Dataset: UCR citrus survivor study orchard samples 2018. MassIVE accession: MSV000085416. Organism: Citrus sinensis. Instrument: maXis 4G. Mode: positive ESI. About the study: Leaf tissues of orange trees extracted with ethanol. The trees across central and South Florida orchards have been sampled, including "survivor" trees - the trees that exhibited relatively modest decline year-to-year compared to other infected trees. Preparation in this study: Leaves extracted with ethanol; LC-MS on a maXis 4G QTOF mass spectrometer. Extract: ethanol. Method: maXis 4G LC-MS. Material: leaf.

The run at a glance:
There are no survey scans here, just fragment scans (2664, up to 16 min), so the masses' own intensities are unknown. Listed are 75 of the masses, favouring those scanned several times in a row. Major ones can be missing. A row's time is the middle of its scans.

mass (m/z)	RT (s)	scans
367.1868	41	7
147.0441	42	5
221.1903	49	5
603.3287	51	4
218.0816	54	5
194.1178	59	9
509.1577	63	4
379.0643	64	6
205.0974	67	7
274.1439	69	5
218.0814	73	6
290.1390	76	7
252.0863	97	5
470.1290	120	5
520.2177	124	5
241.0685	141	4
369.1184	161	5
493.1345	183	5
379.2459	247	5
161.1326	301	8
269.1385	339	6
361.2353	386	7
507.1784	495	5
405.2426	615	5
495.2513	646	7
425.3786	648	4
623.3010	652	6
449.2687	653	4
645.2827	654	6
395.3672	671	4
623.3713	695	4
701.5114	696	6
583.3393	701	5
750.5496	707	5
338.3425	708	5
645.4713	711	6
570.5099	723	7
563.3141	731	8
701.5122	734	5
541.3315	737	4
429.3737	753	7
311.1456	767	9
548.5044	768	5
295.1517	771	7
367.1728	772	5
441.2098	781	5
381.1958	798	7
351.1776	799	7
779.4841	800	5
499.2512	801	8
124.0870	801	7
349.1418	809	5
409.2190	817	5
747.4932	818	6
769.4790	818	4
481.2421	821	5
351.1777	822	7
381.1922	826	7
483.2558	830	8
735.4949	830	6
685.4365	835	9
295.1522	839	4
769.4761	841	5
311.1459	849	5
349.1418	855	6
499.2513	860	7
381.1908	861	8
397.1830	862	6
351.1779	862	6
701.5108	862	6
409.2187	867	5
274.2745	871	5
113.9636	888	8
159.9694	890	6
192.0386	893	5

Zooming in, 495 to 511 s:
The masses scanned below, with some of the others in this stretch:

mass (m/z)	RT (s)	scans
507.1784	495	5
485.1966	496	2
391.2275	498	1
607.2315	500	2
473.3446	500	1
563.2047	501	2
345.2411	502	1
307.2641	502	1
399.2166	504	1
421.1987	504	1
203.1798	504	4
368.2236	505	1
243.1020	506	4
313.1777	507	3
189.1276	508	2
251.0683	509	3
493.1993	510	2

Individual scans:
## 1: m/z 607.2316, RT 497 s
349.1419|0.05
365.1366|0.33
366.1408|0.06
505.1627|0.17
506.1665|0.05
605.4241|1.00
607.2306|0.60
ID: Ion formula probably C35H36NaO8+.

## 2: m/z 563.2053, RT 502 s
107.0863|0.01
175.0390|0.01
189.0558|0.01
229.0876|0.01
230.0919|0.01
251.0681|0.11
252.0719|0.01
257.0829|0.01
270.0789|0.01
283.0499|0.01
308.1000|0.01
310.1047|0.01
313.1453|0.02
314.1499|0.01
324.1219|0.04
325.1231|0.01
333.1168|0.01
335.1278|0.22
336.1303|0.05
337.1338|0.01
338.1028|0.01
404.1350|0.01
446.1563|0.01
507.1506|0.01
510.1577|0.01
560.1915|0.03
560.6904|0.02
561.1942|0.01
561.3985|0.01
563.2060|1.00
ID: Likely formula C33H32O7 ([M+Na]+, ion C33H32NaO7+). Another ion of the same compound would help confirm this. (p = 0.89).
Peak assignments: 563.2060 C33H32NaO7+ precursor; 335.1278 C21H19O4+; 251.0681 C14H12NaO3+

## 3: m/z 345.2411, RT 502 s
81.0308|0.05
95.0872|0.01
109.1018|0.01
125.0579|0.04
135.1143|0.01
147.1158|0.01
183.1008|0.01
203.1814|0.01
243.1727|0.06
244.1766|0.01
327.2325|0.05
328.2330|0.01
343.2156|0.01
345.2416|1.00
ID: Likely formula C20H34O3 ([M+Na]+, ion C20H34NaO3+). (p = 0.81).
Peak assignments: 345.2416 C20H34NaO3+ precursor; 243.1727 C15H24NaO+; 183.1008 C10H15O3+; 147.1158 C11H15+; 125.0579 C5H10NaO2+; 109.1018 C8H13+; 81.0308 C3H6NaO+
Possible structures for C20H34O3 [M+Na]+ (probability): CC(C)CC(=O)OC1CC2(C)OC(C)(C)C1CC1C(C)CCC12 (0.11); CC1=CCC2(C)CCC(O)(C(C)C)C2C(OC(=O)CC(C)C)C1 (0.05); CCC(C)C(=O)OC(C)(C)C12CC3CC(C1)C(C(C)(C)O)(C3)C2 (0.04); something else (0.80)

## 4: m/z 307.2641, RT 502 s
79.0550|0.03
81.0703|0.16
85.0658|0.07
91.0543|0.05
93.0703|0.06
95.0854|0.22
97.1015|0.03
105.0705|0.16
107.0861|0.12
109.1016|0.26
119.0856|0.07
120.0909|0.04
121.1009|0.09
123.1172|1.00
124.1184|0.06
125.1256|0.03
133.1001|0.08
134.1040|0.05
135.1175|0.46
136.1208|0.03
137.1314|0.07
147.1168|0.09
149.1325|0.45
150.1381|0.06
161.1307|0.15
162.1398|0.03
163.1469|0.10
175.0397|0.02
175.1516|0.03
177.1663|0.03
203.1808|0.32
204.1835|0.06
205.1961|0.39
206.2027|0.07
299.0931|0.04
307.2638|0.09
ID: Ion formula C20H35O2+; adduct and structure open. (p = 1.00).
Peak assignments: 307.2638 C20H35O2+ precursor; 149.1325 C11H17+; 147.1168 C11H15+; 135.1175 C10H15+; 133.1001 C10H13+; 123.1172 C9H15+; 121.1009 C9H13+; 119.0856 C9H11+; 109.1016 C8H13+; 107.0861 C8H11+; 105.0705 C8H9+; 95.0854 C7H11+; 93.0703 C7H9+; 91.0543 C7H7+; 81.0703 C6H9+

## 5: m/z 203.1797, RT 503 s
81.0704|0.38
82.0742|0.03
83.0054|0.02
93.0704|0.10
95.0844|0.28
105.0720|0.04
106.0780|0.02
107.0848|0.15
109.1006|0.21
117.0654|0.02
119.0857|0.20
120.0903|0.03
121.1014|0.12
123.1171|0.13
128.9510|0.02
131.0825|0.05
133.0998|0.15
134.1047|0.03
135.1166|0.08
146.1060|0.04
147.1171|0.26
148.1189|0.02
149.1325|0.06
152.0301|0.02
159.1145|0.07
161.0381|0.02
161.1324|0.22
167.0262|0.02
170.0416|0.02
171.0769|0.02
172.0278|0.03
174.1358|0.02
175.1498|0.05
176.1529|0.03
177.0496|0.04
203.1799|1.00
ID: Ion formula C15H23+; adduct and structure open. (p = 1.00).
Peak assignments: 203.1799 C15H23+ precursor; 161.1324 C12H17+ loss of C3H6; 149.1325 C11H17+ loss of C4H6; 147.1171 C11H15+ loss of C4H8; 135.1166 C10H15+ loss of C5H8; 123.1171 C9H15+ loss of C6H8; 121.1014 C9H13+ loss of C6H10; 119.0857 C9H11+ loss of C6H12; 109.1006 C8H13+ loss of C7H10; 107.0848 C8H11+ loss of C7H12; 93.0704 C7H9+; 81.0704 C6H9+

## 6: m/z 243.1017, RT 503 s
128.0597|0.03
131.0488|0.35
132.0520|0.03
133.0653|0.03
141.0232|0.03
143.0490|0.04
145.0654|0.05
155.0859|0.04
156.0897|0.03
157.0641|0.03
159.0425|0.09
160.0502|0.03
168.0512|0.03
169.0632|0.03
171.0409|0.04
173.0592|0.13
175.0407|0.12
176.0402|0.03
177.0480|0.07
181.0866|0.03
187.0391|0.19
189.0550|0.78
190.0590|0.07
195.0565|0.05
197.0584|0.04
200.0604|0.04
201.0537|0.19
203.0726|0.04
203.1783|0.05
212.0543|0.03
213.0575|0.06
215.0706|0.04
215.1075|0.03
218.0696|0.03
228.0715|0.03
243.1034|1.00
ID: Mass differences fit C3H6 to 201.0537, C4H8 to 187.0391. Tentative formulas, best first: C15H15O3+, score 0.84. Assuming C15H15O3+: assigned ions: 215.1075 C14H15O2+, 215.0706 C13H11O3+, 201.0537 C12H9O3+, 189.0550 C11H9O3+, 187.0391 C11H7O3+, 173.0592 C11H9O2+, 155.0859 C12H11+, 145.0654 C10H9O+, 143.0490 C10H7O+, 131.0488 C9H7O+. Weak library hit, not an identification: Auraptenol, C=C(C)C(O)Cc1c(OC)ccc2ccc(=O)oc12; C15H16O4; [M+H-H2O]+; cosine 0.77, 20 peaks.

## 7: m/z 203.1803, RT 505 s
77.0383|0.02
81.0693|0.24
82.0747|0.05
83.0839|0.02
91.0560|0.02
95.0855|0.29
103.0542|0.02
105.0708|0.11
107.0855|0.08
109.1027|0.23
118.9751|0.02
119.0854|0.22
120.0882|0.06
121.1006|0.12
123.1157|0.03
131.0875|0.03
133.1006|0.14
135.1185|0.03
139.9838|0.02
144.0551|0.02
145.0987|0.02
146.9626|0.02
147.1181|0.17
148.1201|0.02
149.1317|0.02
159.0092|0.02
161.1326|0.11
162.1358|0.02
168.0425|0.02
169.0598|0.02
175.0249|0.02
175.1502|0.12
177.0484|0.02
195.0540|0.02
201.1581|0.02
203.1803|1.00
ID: Likely formula C15H24O ([M+H-H2O]+, ion C15H23+). This scan alone may not settle the call. (p = 0.77).
Peak assignments: 203.1803 C15H23+ precursor; 161.1326 C12H17+ loss of C3H6; 149.1317 C11H17+ loss of C4H6; 133.1006 C10H13+ loss of C5H10; 121.1006 C9H13+ loss of C6H10; 119.0854 C9H11+ loss of C6H12; 107.0855 C8H11+ loss of C7H12; 105.0708 C8H9+ loss of C7H14; 103.0542 C8H7+; 95.0855 C7H11+; 81.0693 C6H9+; 77.0383 C6H5+
Possible structures for C15H24O [M+H-H2O]+ (probability): b-Caryophyllene oxide, C=C1CCC2OC2(C)CCC2C1CC2(C)C (0.12); .beta.-Curcumen-12-ol, CC(=CCCC(C)C1=CCC(C)=CC1)CO (0.04); CC(=CCCC1(C)C2CC3C(C2)C31C)CO (0.03); something else (0.81)

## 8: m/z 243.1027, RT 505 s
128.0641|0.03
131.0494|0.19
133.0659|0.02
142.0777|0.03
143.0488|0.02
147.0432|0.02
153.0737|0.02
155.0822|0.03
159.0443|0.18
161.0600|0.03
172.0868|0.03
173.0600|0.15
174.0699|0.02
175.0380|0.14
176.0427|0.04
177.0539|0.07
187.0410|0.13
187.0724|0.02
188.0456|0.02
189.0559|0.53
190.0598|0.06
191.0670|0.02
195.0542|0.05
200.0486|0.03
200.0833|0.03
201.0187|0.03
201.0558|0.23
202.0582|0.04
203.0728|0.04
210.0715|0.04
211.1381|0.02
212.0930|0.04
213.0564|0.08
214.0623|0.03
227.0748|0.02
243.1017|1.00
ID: Ion formula C15H15O3+; adduct and structure open. This scan alone may not settle the call.

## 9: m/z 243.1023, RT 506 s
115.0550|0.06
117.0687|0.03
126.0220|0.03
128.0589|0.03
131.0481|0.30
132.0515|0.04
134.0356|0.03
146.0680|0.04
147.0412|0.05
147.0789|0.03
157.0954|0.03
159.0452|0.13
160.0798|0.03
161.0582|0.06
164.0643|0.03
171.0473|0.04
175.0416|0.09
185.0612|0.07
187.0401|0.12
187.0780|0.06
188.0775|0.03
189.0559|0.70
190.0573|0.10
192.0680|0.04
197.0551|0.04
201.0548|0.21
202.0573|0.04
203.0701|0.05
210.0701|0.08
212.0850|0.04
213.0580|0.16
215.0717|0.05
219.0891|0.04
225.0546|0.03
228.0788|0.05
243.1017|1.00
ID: Ion formula C15H15O3+; adduct and structure open. This scan alone may not settle the call.

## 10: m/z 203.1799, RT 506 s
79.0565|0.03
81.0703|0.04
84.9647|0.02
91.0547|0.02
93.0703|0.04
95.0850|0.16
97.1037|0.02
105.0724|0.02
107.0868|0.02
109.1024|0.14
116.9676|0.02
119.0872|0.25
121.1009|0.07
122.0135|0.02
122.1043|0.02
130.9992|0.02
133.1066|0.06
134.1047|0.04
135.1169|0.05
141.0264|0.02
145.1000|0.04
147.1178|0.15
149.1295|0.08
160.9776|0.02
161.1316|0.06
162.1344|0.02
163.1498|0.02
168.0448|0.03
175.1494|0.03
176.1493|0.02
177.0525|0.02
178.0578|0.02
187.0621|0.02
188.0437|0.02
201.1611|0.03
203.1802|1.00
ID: Ion formula C15H23+; adduct and structure open.

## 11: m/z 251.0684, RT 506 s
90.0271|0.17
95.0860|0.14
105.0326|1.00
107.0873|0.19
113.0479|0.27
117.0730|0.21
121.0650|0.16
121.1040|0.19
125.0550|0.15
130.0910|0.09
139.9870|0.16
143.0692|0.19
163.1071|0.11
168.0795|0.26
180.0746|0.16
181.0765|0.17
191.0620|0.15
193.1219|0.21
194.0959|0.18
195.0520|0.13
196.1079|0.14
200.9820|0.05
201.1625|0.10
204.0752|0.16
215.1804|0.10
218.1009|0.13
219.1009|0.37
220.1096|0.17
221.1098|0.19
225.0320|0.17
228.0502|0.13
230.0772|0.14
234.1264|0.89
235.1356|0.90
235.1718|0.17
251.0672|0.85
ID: Ion formula probably C14H12NaO3+. This scan alone may not settle the call.

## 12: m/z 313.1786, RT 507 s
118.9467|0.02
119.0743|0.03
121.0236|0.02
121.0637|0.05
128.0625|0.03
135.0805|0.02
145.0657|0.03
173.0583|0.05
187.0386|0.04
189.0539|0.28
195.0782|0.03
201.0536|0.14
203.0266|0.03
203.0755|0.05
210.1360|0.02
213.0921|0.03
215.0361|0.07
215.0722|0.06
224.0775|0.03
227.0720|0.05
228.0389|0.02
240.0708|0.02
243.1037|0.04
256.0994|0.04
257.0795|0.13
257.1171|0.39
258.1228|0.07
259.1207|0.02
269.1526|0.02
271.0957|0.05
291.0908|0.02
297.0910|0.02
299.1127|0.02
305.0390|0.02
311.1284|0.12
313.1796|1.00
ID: Ion formula probably C20H25O3+. This scan alone may not settle the call. (p = 0.52).
Peak assignments: 313.1796 C20H25O3+ precursor; 269.1526 C18H21O2+ loss of C2H4O; 257.1171 C16H17O3+ loss of C4H8; 201.0536 C12H9O3+; 189.0539 C11H9O3+; 187.0386 C11H7O3+; 145.0657 C10H9O+; 135.0805 C9H11O+

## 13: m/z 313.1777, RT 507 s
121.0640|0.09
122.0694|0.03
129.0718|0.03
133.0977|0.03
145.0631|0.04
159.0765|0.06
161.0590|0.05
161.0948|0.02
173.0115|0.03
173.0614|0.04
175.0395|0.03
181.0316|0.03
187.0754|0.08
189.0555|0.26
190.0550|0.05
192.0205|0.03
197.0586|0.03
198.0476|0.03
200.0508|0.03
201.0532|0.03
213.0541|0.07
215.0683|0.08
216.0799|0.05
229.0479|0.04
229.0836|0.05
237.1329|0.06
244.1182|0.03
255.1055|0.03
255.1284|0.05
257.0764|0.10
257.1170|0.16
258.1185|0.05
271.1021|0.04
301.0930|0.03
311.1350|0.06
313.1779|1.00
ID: Low-mass fragments fit 159.0765 C6H11N2O3+, 133.0977 C5H13N2O2+. Formula: undetermined. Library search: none.

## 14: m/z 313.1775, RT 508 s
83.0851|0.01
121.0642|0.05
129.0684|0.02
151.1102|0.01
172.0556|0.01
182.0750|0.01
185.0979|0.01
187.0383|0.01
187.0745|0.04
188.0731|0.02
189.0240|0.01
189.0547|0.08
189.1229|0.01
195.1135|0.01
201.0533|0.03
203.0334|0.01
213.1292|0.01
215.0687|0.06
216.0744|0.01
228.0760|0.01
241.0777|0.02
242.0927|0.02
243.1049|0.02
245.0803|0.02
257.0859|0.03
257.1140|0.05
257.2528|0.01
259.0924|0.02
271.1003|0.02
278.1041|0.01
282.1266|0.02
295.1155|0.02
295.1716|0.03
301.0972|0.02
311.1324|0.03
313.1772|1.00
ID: Ion formula probably C18H26NaO3+.

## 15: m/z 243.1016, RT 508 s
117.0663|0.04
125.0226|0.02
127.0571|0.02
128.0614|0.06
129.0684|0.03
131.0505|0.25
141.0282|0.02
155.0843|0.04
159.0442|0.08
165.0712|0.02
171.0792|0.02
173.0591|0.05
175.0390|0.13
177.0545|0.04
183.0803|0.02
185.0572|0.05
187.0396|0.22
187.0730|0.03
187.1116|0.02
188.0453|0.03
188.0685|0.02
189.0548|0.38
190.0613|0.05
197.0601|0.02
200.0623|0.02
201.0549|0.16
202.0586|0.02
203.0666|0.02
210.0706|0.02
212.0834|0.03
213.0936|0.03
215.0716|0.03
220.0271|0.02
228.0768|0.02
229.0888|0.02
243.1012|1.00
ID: Ion formula C15H15O3+; adduct and structure open. (p = 1.00). Likely class: Coumarins and derivatives.
Peak assignments: 243.1012 C15H15O3+ precursor; 201.0549 C12H9O3+ loss of C3H6; 197.0601 C13H9O2+ loss of C2H6O; 189.0548 C11H9O3+ loss of C4H6; 187.1116 C13H15O+ loss of C2O2; 187.0396 C11H7O3+ loss of C4H8; 183.0803 C13H11O+ loss of C2H4O2; 177.0545 C10H9O3+ loss of C5H6; 175.0390 C10H7O3+ loss of C5H8; 173.0591 C11H9O2+ loss of C4H6O; 159.0442 C10H7O2+ loss of C5H8O; 128.0614 C10H8+•; 125.0226 C6H5O3+

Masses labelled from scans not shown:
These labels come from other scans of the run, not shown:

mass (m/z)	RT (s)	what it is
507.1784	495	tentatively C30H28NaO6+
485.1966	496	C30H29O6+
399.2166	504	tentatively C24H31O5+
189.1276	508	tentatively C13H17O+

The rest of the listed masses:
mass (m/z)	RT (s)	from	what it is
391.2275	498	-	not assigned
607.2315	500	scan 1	tentatively C35H36NaO8+
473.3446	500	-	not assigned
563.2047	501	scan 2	probably C33H32O7 [M+Na]+
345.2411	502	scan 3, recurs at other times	probably C20H34O3 [M+Na]+ (perhaps background, or a peak's tail)
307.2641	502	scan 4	C20H35O2+
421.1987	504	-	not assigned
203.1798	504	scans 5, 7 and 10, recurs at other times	probably C15H24O [M+H-H2O]+ (perhaps background, or a peak's tail)
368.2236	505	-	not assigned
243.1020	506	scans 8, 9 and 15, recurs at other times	probably C15H15O3+ (perhaps background, or a peak's tail)
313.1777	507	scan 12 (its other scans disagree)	tentatively C20H25O3+
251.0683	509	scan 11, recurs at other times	tentatively C14H12NaO3+ (perhaps background, or a peak's tail)
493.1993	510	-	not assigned